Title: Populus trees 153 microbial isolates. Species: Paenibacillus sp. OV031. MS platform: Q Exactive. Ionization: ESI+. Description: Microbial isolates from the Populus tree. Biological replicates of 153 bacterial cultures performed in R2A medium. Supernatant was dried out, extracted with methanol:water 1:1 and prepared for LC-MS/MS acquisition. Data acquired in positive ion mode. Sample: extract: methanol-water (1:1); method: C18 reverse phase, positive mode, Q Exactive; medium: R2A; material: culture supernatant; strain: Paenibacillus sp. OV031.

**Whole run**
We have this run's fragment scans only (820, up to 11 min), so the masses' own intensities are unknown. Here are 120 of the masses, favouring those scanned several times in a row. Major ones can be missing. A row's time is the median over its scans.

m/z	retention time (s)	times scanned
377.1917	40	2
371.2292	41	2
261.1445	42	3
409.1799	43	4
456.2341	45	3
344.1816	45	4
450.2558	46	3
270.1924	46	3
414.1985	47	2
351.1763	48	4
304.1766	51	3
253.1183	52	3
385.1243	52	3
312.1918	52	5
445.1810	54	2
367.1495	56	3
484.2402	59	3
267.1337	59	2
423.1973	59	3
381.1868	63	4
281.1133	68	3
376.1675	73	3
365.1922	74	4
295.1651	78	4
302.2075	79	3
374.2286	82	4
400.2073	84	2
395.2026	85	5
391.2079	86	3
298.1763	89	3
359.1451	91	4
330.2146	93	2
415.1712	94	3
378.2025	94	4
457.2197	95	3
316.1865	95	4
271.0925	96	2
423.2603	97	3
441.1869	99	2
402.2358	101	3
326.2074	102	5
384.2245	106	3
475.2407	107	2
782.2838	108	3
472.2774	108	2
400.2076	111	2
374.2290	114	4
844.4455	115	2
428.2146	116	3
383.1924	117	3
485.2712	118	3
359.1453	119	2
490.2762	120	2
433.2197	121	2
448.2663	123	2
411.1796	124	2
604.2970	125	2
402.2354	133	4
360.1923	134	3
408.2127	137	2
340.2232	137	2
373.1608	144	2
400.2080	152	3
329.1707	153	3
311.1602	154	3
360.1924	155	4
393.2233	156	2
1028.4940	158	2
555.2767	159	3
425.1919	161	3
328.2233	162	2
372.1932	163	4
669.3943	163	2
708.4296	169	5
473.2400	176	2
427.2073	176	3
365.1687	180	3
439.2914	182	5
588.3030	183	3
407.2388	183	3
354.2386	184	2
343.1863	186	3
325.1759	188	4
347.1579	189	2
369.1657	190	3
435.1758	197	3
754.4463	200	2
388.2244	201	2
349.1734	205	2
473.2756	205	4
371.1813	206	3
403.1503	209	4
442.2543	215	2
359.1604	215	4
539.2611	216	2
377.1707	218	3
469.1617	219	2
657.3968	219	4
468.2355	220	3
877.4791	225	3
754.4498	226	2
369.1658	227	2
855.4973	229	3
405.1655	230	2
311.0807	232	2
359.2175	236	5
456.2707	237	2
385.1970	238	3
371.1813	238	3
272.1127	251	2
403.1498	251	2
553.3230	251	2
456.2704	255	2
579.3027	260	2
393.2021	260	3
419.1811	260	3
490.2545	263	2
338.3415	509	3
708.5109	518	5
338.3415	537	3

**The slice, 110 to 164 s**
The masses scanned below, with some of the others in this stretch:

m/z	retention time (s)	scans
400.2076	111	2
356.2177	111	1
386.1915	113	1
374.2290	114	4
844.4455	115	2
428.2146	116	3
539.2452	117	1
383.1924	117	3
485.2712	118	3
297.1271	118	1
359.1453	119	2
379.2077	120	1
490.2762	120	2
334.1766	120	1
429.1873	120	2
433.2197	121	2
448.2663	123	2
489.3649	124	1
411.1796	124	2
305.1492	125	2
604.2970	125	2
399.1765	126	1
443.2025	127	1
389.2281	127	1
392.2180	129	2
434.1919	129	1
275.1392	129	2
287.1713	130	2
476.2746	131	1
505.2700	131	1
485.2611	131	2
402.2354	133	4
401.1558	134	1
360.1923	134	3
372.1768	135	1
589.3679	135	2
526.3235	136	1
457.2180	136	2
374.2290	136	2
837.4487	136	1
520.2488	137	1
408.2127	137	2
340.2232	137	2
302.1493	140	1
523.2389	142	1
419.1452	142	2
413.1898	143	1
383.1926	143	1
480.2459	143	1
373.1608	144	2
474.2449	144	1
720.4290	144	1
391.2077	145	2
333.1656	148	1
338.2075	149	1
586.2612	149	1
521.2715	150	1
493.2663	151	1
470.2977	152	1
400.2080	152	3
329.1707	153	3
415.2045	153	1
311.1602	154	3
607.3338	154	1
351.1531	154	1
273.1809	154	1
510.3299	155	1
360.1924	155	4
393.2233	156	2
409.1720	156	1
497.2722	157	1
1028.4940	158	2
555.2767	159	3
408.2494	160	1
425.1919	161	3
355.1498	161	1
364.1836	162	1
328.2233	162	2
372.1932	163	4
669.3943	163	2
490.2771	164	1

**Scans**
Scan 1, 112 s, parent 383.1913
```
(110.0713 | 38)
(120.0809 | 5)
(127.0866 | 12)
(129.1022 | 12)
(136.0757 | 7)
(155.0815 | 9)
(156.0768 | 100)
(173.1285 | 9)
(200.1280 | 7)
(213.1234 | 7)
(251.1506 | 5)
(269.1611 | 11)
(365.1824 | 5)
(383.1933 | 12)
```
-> Likely formula C17H26N4O6 ([M+H]+, ion C17H27N4O6+).
Chance of each structure for C17H26N4O6 [M+H]+:
  CC(C)CC(NC(=O)CCCC(=O)O)C(=O)NC(Cc1cnc[nH]1)C(=O)O (in silico) (0.14)
  not listed (0.86)
Peak assignments:
  110.0713: C5H8N3+
  127.0866: C6H11N2O+
  136.0757: C8H10NO+
  155.0815: C7H11N2O2+
  156.0768: C6H10N3O2+
  173.1285: C8H17N2O2+
  200.1280: C10H18NO3+
  213.1234: C10H17N2O3+
  251.1506: C12H19N4O2+
  269.1611: C12H21N4O3+
  365.1824: C17H25N4O5+ (H2O lost)
  383.1933: C17H27N4O6+ precursor

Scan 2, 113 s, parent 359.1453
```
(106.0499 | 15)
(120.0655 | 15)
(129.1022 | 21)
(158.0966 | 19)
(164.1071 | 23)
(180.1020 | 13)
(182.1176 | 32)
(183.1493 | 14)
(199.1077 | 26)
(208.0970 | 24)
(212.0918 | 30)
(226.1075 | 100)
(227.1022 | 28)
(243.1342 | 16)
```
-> Best ion formula, uncertain: C15H23N2O8+. Another ion of the same compound would help confirm this.
Peak assignments:
  106.0499: C3H8NO3+
  158.0966: C11H12N+
  164.1071: C10H14NO+
  180.1020: C10H14NO2+
  182.1176: C10H16NO2+
  183.1493: C10H19N2O+
  199.1077: C9H15N2O3+
  208.0970: C11H14NO3+
  212.0918: C10H14NO4+
  226.1075: C11H16NO4+
  227.1022: C10H15N2O4+
  243.1342: C11H19N2O4+

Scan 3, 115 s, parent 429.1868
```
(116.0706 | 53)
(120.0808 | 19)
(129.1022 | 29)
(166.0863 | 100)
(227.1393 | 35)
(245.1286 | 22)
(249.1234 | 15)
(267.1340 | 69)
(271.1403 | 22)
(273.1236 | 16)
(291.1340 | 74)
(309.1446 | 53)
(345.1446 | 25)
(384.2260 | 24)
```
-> Likely formula C19H28N2O9 ([M+H]+, ion C19H29N2O9+).
Peak assignments:
  116.0706: C5H10NO2+
  166.0863: C9H12NO2+
  227.1393: C11H19N2O3+
  245.1286: C14H17N2O2+
  249.1234: C13H17N2O3+
  267.1340: C13H19N2O4+
  291.1340: C15H19N2O4+
  309.1446: C15H21N2O5+
  345.1446: C18H21N2O5+

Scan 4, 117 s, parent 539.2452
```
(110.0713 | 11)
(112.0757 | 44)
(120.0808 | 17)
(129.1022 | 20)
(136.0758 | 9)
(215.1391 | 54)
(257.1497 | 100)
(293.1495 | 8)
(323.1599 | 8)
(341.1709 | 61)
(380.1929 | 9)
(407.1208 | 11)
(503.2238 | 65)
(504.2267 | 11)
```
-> Likely formula C22H38N2O13 ([M+H]+, ion C22H39N2O13+).
Peak assignments:
  112.0757: C6H10NO+
  136.0758: C8H10NO+
  215.1391: C10H19N2O3+
  257.1497: C12H21N2O4+
  293.1495: C15H21N2O4+
  341.1709: C16H25N2O6+
  380.1929: C16H30NO9+
  407.1208: C19H21NO9+•
  503.2238: C22H35N2O11+ (2 H2O lost)

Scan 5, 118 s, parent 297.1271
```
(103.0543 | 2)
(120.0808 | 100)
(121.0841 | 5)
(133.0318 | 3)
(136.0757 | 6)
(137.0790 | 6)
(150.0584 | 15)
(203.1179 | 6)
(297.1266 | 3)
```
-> H-Phe-Met-OH, C14H20N2O3S, [M+H]+, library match (level 2). SMILES CSCCC(NC(=O)C(N)Cc1ccccc1)C(=O)O. Belongs to Organic acids and derivatives / Carboxylic acids and derivatives.
Peak assignments:
  103.0543: C8H7+
  133.0318: C5H9O2S+ from *C(CCSC)C(=O)O
  136.0757: C8H10NO+
  150.0584: C5H12NO2S+ from *NC(CCSC)C(=O)O
  203.1179: C12H15N2O+ (C2H6O2S lost)
  297.1266: C14H21N2O3S+ precursor

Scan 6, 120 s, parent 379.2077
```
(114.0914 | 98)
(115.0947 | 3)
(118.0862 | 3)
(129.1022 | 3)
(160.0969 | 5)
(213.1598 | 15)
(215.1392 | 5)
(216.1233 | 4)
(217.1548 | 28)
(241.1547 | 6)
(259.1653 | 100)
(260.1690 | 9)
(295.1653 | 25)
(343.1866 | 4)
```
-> Best ion formula, uncertain: C16H31N2O8+.
Peak assignments:
  114.0914: C6H12NO+
  160.0969: C7H14NO3+
  213.1598: C11H21N2O2+
  215.1392: C10H19N2O3+
  217.1548: C10H21N2O3+
  241.1547: C12H21N2O3+
  259.1653: C12H23N2O4+
  295.1653: C15H23N2O4+

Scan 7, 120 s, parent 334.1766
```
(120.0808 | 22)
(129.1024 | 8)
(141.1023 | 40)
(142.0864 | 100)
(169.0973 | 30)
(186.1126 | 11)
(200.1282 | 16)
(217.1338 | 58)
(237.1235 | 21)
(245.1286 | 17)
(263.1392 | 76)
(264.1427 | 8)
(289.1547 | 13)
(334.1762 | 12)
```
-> Likely formula C17H23N3O4 ([M+H]+, ion C17H24N3O4+).
Peak assignments:
  141.1023: C7H13N2O+
  142.0864: C7H12NO2+
  169.0973: C8H13N2O2+
  186.1126: C9H16NO3+
  200.1282: C10H18NO3+
  217.1338: C13H17N2O+
  237.1235: C12H17N2O3+ (C5H7NO lost)
  245.1286: C14H17N2O2+ (C3H7NO2 lost)
  263.1392: C14H19N2O3+ (C3H5NO lost)
  289.1547: C16H21N2O3+ (CH3NO lost)
  334.1762: C17H24N3O4+ precursor

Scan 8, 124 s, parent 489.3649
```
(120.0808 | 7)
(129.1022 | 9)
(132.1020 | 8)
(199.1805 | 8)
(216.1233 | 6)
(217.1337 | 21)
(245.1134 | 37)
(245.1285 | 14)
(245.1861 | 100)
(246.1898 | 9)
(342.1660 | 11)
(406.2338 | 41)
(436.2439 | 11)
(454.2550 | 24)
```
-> The ion is C24H49N4O6+. Class: Carboxylic acids and derivatives.
Peak assignments:
  132.1020: C6H14NO2+
  199.1805: C11H23N2O+
  216.1233: C10H18NO4+
  217.1337: C13H17N2O+
  245.1134: C10H17N2O5+
  245.1285: C14H17N2O2+
  245.1861: C12H25N2O3+

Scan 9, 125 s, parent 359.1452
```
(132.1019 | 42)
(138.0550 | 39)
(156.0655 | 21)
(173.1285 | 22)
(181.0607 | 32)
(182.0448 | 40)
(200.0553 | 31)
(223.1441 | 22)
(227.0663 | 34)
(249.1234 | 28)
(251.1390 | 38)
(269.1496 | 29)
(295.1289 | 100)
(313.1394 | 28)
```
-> Best ion formula, uncertain: C15H23N2O8+.
Peak assignments:
  132.1019: C6H14NO2+
  138.0550: C7H8NO2+
  156.0655: C7H10NO3+
  173.1285: C8H17N2O2+
  181.0607: C8H9N2O3+
  182.0448: C8H8NO4+
  200.0553: C8H10NO5+
  223.1441: C12H19N2O2+
  227.0663: C9H11N2O5+
  249.1234: C13H17N2O3+
  251.1390: C13H19N2O3+
  269.1496: C13H21N2O4+ (C2H2O4 lost)
  295.1289: C14H19N2O5+ (CH2O2 + H2O lost)
  313.1394: C14H21N2O6+ (CH2O2 lost)

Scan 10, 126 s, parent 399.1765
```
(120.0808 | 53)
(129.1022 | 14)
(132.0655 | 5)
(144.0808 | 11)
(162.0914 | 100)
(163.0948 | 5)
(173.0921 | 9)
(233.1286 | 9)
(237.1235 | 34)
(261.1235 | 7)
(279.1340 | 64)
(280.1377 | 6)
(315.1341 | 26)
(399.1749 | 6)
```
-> Likely formula C18H26N2O8 ([M+H]+, ion C18H27N2O8+).
Peak assignments:
  132.0655: C5H10NO3+
  144.0808: C10H10N+
  162.0914: C10H12NO+
  173.0921: C7H13N2O3+
  233.1286: C13H17N2O2+
  237.1235: C12H17N2O3+
  261.1235: C14H17N2O3+
  279.1340: C14H19N2O4+
  315.1341: C17H19N2O4+
  399.1749: C18H27N2O8+ precursor

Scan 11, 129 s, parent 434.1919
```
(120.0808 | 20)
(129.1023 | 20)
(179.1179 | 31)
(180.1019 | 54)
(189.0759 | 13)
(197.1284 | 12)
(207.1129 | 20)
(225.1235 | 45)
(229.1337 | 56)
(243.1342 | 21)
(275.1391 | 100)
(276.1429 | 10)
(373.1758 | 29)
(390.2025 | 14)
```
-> Best ion formula, uncertain: C21H28N3O7+.
Peak assignments:
  179.1179: C10H15N2O+
  180.1019: C10H14NO2+
  189.0759: C8H13O5+
  197.1284: C10H17N2O2+
  207.1129: C11H15N2O2+
  225.1235: C11H17N2O3+
  229.1337: C14H17N2O+
  243.1342: C11H19N2O4+
  275.1391: C15H19N2O3+
  373.1758: C20H25N2O5+ (CH3NO2 lost)
  390.2025: C20H28N3O5+ (CO2 lost)

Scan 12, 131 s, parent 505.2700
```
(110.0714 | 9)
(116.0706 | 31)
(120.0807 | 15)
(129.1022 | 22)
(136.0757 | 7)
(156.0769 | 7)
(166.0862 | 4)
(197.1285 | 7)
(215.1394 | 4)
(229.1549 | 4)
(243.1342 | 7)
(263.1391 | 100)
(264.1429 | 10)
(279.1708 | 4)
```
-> Low-mass fragments fit 156.0769 C6H10N3O2+, 136.0757 C8H10NO+, 116.0706 C5H10NO2+, 110.0714 C5H8N3+. Formula candidates: C22H41N4O7S+ 0.11. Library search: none.

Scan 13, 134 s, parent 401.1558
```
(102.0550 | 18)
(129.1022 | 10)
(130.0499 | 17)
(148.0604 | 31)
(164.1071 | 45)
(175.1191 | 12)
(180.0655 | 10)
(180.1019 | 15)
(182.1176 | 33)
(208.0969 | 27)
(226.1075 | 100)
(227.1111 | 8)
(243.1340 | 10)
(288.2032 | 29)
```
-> Likely formula C17H24N2O9 ([M+H]+, ion C17H25N2O9+).
Peak assignments:
  102.0550: C4H8NO2+
  130.0499: C5H8NO3+
  148.0604: C5H10NO4+
  164.1071: C10H14NO+
  180.0655: C9H10NO3+
  180.1019: C10H14NO2+
  182.1176: C10H16NO2+
  208.0969: C11H14NO3+
  226.1075: C11H16NO4+
  243.1340: C11H19N2O4+

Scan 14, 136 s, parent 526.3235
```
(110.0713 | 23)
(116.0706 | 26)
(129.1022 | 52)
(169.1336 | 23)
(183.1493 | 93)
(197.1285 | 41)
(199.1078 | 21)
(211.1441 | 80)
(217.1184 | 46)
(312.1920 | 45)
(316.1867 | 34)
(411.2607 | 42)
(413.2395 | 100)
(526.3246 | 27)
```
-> Likely formula C25H43N5O7 ([M+H]+, ion C25H44N5O7+). Class: Polypeptides.
Peak assignments:
  110.0713: C5H8N3+
  116.0706: C5H10NO2+
  169.1336: C9H17N2O+
  183.1493: C10H19N2O+
  197.1285: C10H17N2O2+
  199.1078: C9H15N2O3+
  211.1441: C11H19N2O2+
  217.1184: C9H17N2O4+
  312.1920: C15H26N3O4+
  316.1867: C14H26N3O5+
  411.2607: C20H35N4O5+
  413.2395: C19H33N4O6+
  526.3246: C25H44N5O7+ precursor

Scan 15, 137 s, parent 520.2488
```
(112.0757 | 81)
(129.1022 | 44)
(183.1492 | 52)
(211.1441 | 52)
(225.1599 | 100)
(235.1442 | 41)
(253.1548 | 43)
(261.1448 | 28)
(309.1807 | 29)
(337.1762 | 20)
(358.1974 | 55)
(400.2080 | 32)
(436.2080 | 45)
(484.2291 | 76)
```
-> Likely formula C22H37N3O11 ([M+H]+, ion C22H38N3O11+).
Peak assignments:
  112.0757: C6H10NO+
  183.1492: C10H19N2O+
  211.1441: C11H19N2O2+
  225.1599: C12H21N2O2+
  235.1442: C13H19N2O2+
  253.1548: C13H21N2O3+
  261.1448: C11H21N2O5+
  309.1807: C16H25N2O4+
  337.1762: C17H25N2O5+
  358.1974: C16H28N3O6+
  400.2080: C18H30N3O7+
  436.2080: C21H30N3O7+
  484.2291: C22H34N3O9+ (2 H2O lost)

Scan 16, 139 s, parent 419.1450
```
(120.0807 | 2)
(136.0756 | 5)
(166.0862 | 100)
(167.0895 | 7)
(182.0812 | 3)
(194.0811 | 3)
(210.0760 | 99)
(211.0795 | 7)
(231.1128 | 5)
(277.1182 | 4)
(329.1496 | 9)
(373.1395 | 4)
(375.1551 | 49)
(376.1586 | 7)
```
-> Best ion formula, uncertain: C20H23N2O8+.
Peak assignments:
  136.0756: C8H10NO+
  166.0862: C9H12NO2+
  210.0760: C10H12NO4+
  231.1128: C13H15N2O2+
  329.1496: C18H21N2O4+ (C2H2O4 lost)
  375.1551: C19H23N2O6+ (CO2 lost)

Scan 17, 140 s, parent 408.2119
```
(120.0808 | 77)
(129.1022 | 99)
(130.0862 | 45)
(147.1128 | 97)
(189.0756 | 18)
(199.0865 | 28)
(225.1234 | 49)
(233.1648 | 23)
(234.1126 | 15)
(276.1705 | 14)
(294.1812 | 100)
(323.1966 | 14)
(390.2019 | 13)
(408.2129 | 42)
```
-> Likely formula C20H29N3O6 ([M+H]+, ion C20H30N3O6+).
Peak assignments:
  130.0862: C6H12NO2+
  147.1128: C6H15N2O2+
  189.0756: C8H13O5+
  199.0865: C12H11N2O+
  225.1234: C11H17N2O3+
  233.1648: C14H21N2O+
  234.1126: C13H16NO3+
  276.1705: C15H22N3O2+
  294.1812: C15H24N3O3+
  323.1966: C17H27N2O4+ (C3H3NO2 lost)
  390.2019: C20H28N3O5+ (H2O lost)
  408.2129: C20H30N3O6+ precursor

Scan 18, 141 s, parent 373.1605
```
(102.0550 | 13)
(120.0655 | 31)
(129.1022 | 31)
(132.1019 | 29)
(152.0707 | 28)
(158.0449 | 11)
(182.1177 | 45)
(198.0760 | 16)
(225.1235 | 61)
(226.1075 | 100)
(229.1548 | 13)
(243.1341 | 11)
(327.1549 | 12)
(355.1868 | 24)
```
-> Likely formula C16H24N2O8 ([M+H]+, ion C16H25N2O8+).
Peak assignments:
  102.0550: C4H8NO2+
  132.1019: C6H14NO2+
  152.0707: C8H10NO2+
  158.0449: C6H8NO4+
  182.1177: C10H16NO2+
  198.0760: C9H12NO4+
  225.1235: C11H17N2O3+
  226.1075: C11H16NO4+
  229.1548: C11H21N2O3+
  243.1341: C11H19N2O4+
  327.1549: C15H23N2O6+ (CH2O2 lost)

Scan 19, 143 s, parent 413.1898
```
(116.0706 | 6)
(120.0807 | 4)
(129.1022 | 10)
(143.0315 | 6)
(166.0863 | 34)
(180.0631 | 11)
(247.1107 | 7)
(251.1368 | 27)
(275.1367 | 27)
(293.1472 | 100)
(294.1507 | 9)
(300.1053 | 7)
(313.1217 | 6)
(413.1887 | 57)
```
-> Likely formula C17H30N2O8 ([M+Na]+, ion C17H30N2NaO8+).
Peak assignments:
  116.0706: C5H10NO2+
  143.0315: C4H8NaO4+
  166.0863: C9H12NO2+
  180.0631: C7H11NNaO3+
  251.1368: C11H20N2NaO3+
  275.1367: C13H20N2NaO3+
  293.1472: C13H22N2NaO4+
  300.1053: C11H19NNaO7+
  413.1887: C17H30N2NaO8+ precursor

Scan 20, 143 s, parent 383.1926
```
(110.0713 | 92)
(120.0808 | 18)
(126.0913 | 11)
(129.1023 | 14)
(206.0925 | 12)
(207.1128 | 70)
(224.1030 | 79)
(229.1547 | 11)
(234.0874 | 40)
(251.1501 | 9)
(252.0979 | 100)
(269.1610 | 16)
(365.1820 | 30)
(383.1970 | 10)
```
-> Likely formula C17H26N4O6 ([M+H]+, ion C17H27N4O6+). Class: Carboxylic acids and derivatives.
Peak assignments:
  110.0713: C5H8N3+
  126.0913: C7H12NO+
  206.0925: C10H12N3O2+
  207.1128: C11H15N2O2+
  224.1030: C10H14N3O3+
  229.1547: C11H21N2O3+
  234.0874: C11H12N3O3+
  251.1501: C12H19N4O2+
  252.0979: C11H14N3O4+
  269.1610: C12H21N4O3+
  365.1820: C17H25N4O5+ (H2O lost)
  383.1970: C17H27N4O6+ precursor

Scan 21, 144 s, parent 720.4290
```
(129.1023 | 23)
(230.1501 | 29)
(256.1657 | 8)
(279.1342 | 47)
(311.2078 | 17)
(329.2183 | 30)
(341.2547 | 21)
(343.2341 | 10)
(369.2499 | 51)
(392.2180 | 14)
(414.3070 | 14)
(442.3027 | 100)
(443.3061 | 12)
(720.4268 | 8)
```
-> Likely formula C35H57N7O9 ([M+H]+, ion C35H58N7O9+).
Peak assignments:
  230.1501: C10H20N3O3+
  256.1657: C12H22N3O3+
  279.1342: C14H19N2O4+
  329.2183: C15H29N4O4+
  341.2547: C17H33N4O3+
  343.2341: C16H31N4O4+
  392.2180: C20H30N3O5+
  414.3070: C20H40N5O4+
  720.4268: C35H58N7O9+ precursor

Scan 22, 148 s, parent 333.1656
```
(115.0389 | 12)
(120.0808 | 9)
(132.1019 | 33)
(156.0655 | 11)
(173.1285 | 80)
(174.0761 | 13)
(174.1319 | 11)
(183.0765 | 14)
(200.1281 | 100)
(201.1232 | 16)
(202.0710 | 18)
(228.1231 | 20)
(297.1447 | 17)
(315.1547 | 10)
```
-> Likely formula C14H24N2O7 ([M+H]+, ion C14H25N2O7+). Class: Carboxylic acids and derivatives.
Peak assignments:
  115.0389: C5H7O3+
  132.1019: C6H14NO2+
  156.0655: C7H10NO3+
  173.1285: C8H17N2O2+
  174.0761: C7H12NO4+
  183.0765: C8H11N2O3+
  200.1281: C10H18NO3+
  201.1232: C9H17N2O3+
  202.0710: C8H12NO5+
  228.1231: C11H18NO4+
  297.1447: C14H21N2O5+ (2 H2O lost)
  315.1547: C14H23N2O6+ (H2O lost)

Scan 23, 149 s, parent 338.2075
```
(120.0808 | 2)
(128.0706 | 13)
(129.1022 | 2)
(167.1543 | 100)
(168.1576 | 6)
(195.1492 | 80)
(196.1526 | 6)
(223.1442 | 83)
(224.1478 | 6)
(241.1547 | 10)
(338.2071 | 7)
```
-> Likely formula C17H27N3O4 ([M+H]+, ion C17H28N3O4+). Class: Carboxylic acids and derivatives.
Peak assignments:
  128.0706: C6H10NO2+
  167.1543: C10H19N2+
  195.1492: C11H19N2O+
  223.1442: C12H19N2O2+
  241.1547: C12H21N2O3+ (C5H7NO lost)
  338.2071: C17H28N3O4+ precursor

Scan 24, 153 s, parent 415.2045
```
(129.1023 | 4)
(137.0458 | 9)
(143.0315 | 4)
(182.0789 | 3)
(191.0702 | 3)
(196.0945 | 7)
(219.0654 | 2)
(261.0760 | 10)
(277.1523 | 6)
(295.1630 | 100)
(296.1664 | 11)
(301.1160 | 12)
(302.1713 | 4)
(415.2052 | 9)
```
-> Best ion formula, uncertain: C17H32N2NaO8+. Another ion of the same compound would help confirm this.
Peak assignments:
  196.0945: C8H15NNaO3+
  277.1523: C13H22N2NaO3+
  295.1630: C13H24N2NaO4+
  415.2052: C17H32N2NaO8+ precursor

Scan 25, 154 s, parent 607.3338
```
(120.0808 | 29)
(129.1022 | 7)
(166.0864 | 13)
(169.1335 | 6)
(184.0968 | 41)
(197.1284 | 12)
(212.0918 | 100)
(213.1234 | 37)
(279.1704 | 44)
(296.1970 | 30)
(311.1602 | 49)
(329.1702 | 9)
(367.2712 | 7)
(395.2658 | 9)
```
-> Low-mass fragments fit 169.1335 C9H17N2O+. Formula candidates: C30H47N4O9+ 0.17. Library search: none.

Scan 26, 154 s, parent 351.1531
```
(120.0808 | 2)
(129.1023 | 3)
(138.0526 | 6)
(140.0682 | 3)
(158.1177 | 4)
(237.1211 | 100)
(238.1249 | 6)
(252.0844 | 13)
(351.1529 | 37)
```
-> Likely formula C15H24N2O6 ([M+Na]+, ion C15H24N2NaO6+). Class: Carboxylic acids and derivatives.
Peak assignments:
  138.0526: C5H9NNaO2+
  158.1177: C8H16NO2+
  237.1211: C10H18N2NaO3+
  252.0844: C10H15NNaO5+ (C5H9NO lost)
  351.1529: C15H24N2NaO6+ precursor

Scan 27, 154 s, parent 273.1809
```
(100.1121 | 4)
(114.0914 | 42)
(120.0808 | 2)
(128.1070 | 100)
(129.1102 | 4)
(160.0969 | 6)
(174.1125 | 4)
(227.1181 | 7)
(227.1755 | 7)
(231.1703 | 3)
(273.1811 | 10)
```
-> The ion is C13H25N2O4+. Class: Carboxylic acids and derivatives.
Peak assignments:
  100.1121: C6H14N+
  114.0914: C6H12NO+
  128.1070: C7H14NO+
  160.0969: C7H14NO3+
  227.1755: C12H23N2O2+ (CH2O2 lost)
  273.1811: C13H25N2O4+ precursor

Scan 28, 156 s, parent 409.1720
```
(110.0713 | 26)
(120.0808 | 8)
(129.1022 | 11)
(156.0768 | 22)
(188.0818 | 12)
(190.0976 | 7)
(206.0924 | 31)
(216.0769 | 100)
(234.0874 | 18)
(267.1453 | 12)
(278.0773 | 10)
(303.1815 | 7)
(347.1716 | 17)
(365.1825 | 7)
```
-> The ion is C18H25N4O7+. May be an in-source fragment.
Peak assignments:
  110.0713: C5H8N3+
  156.0768: C6H10N3O2+
  188.0818: C10H10N3O+
  190.0976: C10H12N3O+
  206.0924: C10H12N3O2+
  216.0769: C11H10N3O2+
  234.0874: C11H12N3O3+
  267.1453: C12H19N4O3+
  278.0773: C12H12N3O5+
  303.1815: C16H23N4O2+
  347.1716: C17H23N4O4+ (CH2O3 lost)
  365.1825: C17H25N4O5+ (CO2 lost)

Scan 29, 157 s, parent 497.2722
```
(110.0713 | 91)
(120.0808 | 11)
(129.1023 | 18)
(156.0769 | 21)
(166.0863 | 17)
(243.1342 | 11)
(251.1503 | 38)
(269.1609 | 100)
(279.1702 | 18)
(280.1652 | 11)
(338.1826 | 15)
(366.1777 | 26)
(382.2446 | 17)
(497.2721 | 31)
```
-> Likely formula C22H36N6O7 ([M+H]+, ion C22H37N6O7+).
Peak assignments:
  110.0713: C5H8N3+
  156.0769: C6H10N3O2+
  166.0863: C9H12NO2+
  243.1342: C11H19N2O4+
  251.1503: C12H19N4O2+
  269.1609: C12H21N4O3+
  279.1702: C15H23N2O3+
  280.1652: C14H22N3O3+
  338.1826: C15H24N5O4+
  366.1777: C16H24N5O5+
  382.2446: C18H32N5O4+
  497.2721: C22H37N6O7+ precursor

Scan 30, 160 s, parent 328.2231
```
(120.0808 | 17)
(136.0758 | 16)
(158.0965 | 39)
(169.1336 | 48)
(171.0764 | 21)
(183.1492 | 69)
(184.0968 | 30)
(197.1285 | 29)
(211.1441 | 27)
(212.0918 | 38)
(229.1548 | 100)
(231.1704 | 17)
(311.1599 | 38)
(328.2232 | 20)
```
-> Likely formula C16H29N3O4 ([M+H]+, ion C16H30N3O4+). Class: Carboxylic acids and derivatives.
Chance of each structure for C16H29N3O4 [M+H]+:
  Diprotin B, CC(C)CC(NC(=O)C1CCCN1C(=O)C(N)C(C)C)C(=O)O (0.19)
  CCC(C)C(NC(=O)C1CCCN1C(=O)C(N)C(C)C)C(=O)O (0.09)
  not listed (0.72)
Peak assignments:
  136.0758: C8H10NO+
  158.0965: C11H12N+
  169.1336: C9H17N2O+
  171.0764: C7H11N2O3+
  183.1492: C10H19N2O+
  184.0968: C9H14NO3+
  197.1285: C10H17N2O2+
  211.1441: C11H19N2O2+
  212.0918: C10H14NO4+
  229.1548: C11H21N2O3+ (C5H9NO lost)
  231.1704: C11H23N2O3+ (C5H7NO lost)
  328.2232: C16H30N3O4+ precursor

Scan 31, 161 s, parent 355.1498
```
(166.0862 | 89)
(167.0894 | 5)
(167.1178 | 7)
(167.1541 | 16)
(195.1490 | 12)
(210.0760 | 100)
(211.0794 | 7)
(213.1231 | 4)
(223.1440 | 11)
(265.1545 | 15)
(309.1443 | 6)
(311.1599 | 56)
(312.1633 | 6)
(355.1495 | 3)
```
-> Likely formula C16H22N2O7 ([M+H]+, ion C16H23N2O7+). Class: Carboxylic acids and derivatives.
Peak assignments:
  166.0862: C9H12NO2+
  167.1178: C9H15N2O+
  167.1541: C10H19N2+
  195.1490: C11H19N2O+
  210.0760: C10H12NO4+
  213.1231: C10H17N2O3+
  223.1440: C12H19N2O2+
  265.1545: C14H21N2O3+ (C2H2O4 lost)
  309.1443: C15H21N2O5+ (CH2O2 lost)
  311.1599: C15H23N2O5+ (CO2 lost)
  355.1495: C16H23N2O7+ precursor

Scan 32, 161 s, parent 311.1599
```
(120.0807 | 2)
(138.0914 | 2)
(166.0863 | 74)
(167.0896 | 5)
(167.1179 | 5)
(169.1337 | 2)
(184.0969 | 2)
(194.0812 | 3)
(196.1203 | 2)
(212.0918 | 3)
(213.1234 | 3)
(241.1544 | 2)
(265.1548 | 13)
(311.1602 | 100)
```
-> The ion is C15H23N2O5+.
Peak assignments:
  166.0863: C9H12NO2+
  167.1179: C9H15N2O+
  212.0918: C10H14NO4+ (C5H9NO lost)
  265.1548: C14H21N2O3+ (CH2O2 lost)
  311.1602: C15H23N2O5+ precursor

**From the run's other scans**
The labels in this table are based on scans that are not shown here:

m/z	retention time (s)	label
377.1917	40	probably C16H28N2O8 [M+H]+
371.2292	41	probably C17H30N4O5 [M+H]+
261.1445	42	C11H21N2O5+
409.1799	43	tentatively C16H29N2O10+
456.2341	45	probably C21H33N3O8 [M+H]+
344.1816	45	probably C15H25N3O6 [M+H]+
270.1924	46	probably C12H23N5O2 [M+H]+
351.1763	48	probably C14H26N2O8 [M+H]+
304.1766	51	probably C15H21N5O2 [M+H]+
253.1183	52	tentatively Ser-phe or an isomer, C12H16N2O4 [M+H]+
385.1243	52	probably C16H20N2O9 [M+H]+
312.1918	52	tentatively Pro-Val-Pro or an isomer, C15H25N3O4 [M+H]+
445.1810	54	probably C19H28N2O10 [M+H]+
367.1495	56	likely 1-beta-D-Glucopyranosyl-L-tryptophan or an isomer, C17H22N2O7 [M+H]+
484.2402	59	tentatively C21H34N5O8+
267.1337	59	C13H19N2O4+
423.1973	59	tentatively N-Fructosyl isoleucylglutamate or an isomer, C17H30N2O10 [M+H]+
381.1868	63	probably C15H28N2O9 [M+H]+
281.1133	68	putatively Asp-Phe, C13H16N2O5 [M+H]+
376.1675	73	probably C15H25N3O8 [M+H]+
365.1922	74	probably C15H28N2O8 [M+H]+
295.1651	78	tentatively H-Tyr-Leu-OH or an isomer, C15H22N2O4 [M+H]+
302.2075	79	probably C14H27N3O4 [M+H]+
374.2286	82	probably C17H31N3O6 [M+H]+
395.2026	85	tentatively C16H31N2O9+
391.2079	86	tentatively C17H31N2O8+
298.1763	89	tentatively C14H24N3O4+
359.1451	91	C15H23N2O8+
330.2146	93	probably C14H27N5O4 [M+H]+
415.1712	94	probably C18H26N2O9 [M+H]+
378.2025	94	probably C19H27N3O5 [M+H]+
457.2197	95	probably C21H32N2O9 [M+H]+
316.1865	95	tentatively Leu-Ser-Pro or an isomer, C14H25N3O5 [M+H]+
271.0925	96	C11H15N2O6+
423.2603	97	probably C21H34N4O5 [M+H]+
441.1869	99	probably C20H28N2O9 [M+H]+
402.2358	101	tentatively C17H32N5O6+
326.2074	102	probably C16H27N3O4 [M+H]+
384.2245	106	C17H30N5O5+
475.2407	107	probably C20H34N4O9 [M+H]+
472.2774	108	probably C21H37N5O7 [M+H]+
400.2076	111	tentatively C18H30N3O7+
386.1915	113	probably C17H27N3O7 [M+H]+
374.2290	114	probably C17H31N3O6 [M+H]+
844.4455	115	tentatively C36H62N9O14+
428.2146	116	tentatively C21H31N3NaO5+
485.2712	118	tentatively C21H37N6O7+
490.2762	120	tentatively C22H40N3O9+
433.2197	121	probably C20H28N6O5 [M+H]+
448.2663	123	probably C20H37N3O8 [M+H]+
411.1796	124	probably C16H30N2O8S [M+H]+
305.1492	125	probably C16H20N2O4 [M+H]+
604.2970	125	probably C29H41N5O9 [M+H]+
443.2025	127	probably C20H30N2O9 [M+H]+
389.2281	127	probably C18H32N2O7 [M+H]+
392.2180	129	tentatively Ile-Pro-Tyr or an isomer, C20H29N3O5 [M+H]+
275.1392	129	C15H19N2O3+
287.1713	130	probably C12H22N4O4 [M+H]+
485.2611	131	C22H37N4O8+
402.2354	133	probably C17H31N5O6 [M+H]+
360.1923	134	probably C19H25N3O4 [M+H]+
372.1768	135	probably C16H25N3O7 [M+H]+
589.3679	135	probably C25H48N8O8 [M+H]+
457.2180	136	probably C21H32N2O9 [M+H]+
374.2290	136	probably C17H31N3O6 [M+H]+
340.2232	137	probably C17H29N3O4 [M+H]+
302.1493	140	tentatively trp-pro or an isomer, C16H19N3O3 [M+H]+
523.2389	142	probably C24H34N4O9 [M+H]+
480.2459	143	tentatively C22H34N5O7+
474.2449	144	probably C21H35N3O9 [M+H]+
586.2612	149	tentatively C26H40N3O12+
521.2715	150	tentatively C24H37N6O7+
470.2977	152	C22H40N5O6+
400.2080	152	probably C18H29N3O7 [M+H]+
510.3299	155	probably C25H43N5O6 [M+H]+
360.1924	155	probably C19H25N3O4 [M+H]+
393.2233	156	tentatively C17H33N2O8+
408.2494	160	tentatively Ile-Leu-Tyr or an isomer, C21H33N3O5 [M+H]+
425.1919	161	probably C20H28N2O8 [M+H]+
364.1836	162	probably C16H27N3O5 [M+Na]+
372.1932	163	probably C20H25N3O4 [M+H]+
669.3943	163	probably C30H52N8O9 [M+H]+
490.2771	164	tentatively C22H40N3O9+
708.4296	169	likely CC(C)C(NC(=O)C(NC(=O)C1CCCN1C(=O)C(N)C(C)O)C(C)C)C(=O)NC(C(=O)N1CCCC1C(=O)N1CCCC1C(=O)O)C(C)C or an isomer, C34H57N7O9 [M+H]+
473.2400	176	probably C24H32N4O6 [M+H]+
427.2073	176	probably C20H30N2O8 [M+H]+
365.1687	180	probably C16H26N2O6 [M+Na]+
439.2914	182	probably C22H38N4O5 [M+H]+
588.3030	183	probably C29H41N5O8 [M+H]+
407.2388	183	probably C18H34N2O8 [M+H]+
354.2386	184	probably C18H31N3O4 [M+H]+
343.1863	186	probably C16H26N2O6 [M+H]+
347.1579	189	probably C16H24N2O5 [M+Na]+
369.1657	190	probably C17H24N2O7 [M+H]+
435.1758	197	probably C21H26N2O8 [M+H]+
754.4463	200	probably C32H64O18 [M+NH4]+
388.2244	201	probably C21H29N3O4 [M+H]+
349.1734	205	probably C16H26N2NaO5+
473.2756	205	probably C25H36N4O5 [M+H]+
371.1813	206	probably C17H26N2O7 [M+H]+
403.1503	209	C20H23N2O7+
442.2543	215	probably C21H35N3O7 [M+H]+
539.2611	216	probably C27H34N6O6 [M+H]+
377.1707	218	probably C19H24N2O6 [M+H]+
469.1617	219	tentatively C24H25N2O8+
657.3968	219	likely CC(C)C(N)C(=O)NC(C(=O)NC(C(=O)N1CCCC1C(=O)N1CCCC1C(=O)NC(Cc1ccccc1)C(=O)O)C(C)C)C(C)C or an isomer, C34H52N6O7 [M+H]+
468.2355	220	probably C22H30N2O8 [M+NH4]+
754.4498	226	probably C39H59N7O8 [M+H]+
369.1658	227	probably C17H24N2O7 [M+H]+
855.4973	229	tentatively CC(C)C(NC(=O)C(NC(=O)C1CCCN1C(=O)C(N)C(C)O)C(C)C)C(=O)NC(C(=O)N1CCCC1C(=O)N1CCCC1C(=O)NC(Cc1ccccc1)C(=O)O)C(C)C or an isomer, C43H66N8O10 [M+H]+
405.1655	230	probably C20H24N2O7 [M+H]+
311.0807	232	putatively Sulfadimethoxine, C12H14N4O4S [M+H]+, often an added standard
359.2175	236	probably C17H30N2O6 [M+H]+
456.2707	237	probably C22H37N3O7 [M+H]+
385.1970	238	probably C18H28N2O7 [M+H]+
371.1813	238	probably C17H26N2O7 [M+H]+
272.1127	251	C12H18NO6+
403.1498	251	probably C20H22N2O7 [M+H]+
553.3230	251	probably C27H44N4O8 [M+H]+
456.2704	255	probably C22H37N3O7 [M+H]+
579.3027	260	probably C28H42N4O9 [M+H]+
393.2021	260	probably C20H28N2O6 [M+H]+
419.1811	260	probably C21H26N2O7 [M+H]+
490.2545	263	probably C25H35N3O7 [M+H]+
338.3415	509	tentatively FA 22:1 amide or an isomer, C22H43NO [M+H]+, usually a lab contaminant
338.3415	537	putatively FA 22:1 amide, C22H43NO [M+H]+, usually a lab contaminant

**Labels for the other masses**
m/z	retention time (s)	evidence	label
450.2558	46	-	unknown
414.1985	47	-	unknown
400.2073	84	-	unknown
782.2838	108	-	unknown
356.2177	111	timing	probably [M+H-H2O]+ of the molecule that gives 374.2290 (C17H31N3O6)
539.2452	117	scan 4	probably C22H38N2O13 [M+H]+
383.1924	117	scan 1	probably C17H26N4O6 [M+H]+
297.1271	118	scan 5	putatively H-Phe-Met-OH, C14H20N2O3S [M+H]+
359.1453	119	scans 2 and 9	tentatively C15H23N2O8+
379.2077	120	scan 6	tentatively C16H31N2O8+
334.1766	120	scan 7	probably C17H23N3O4 [M+H]+
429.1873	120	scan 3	probably C19H28N2O9 [M+H]+
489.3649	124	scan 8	C24H49N4O6+
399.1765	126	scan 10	probably C18H26N2O8 [M+H]+
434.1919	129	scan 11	tentatively C21H28N3O7+
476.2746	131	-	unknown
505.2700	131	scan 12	unknown
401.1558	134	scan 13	probably C17H24N2O9 [M+H]+
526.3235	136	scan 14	probably C25H43N5O7 [M+H]+
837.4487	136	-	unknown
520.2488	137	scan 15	probably C22H37N3O11 [M+H]+
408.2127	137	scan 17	probably C20H29N3O6 [M+H]+
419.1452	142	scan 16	tentatively C20H23N2O8+
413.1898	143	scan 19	probably C17H30N2O8 [M+Na]+
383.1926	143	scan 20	probably C17H26N4O6 [M+H]+
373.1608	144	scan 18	probably C16H24N2O8 [M+H]+
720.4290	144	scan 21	probably C35H57N7O9 [M+H]+
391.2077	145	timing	probably [M+H]+ of the molecule that gives 413.1898 (C17H30N2O8)
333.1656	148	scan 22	probably C14H24N2O7 [M+H]+
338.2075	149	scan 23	probably C17H27N3O4 [M+H]+
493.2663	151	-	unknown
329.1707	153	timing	probably [M+H]+ of the molecule that gives 351.1531 (C15H24N2O6)
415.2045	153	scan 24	tentatively C17H32N2NaO8+
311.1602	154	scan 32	C15H23N2O5+
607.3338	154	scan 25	unknown
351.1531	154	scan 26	probably C15H24N2O6 [M+Na]+
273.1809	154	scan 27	C13H25N2O4+
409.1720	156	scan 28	probably C18H25N4O7+
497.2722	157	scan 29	probably C22H36N6O7 [M+H]+
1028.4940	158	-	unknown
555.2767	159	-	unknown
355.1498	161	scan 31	probably C16H22N2O7 [M+H]+
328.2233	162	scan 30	probably C16H29N3O4 [M+H]+
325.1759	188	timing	probably [M+H-H2O]+ of the molecule that gives 343.1863 (C16H26N2O6)
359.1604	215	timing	probably [M+H-H2O]+ of the molecule that gives 377.1707 (C19H24N2O6)
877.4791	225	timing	probably [M+Na]+ of the molecule that gives 855.4973 (C43H66N8O10)
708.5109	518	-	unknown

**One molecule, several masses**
- At 114 s, 2 masses probably come from one molecule, C17H31N3O6: 374.2290 [M+H]+ and 356.2177 [M+H-H2O]+.
- At 143 s, 2 masses probably come from one molecule, C17H30N2O8: 413.1898 [M+Na]+ and 391.2077 [M+H]+.
- At 154 s, 2 masses probably come from one molecule, C15H24N2O6: 351.1531 [M+Na]+ and 329.1707 [M+H]+.
- At 186 s, 2 masses probably come from one molecule, C16H26N2O6: 343.1863 [M+H]+ and 325.1759 [M+H-H2O]+.
- At 218 s, 2 masses probably come from one molecule, C19H24N2O6: 377.1707 [M+H]+ and 359.1604 [M+H-H2O]+.
- At 229 s, 2 masses probably come from one molecule, tentatively CC(C)C(NC(=O)C(NC(=O)C1CCCN1C(=O)C(N)C(C)O)C(C)C)C(=O)NC(C(=O)N1CCCC1C(=O)N1CCCC1C(=O)NC(Cc1ccccc1)C(=O)O)C(C)C or an isomer (C43H66N8O10): 855.4973 [M+H]+ and 877.4791 [M+Na]+.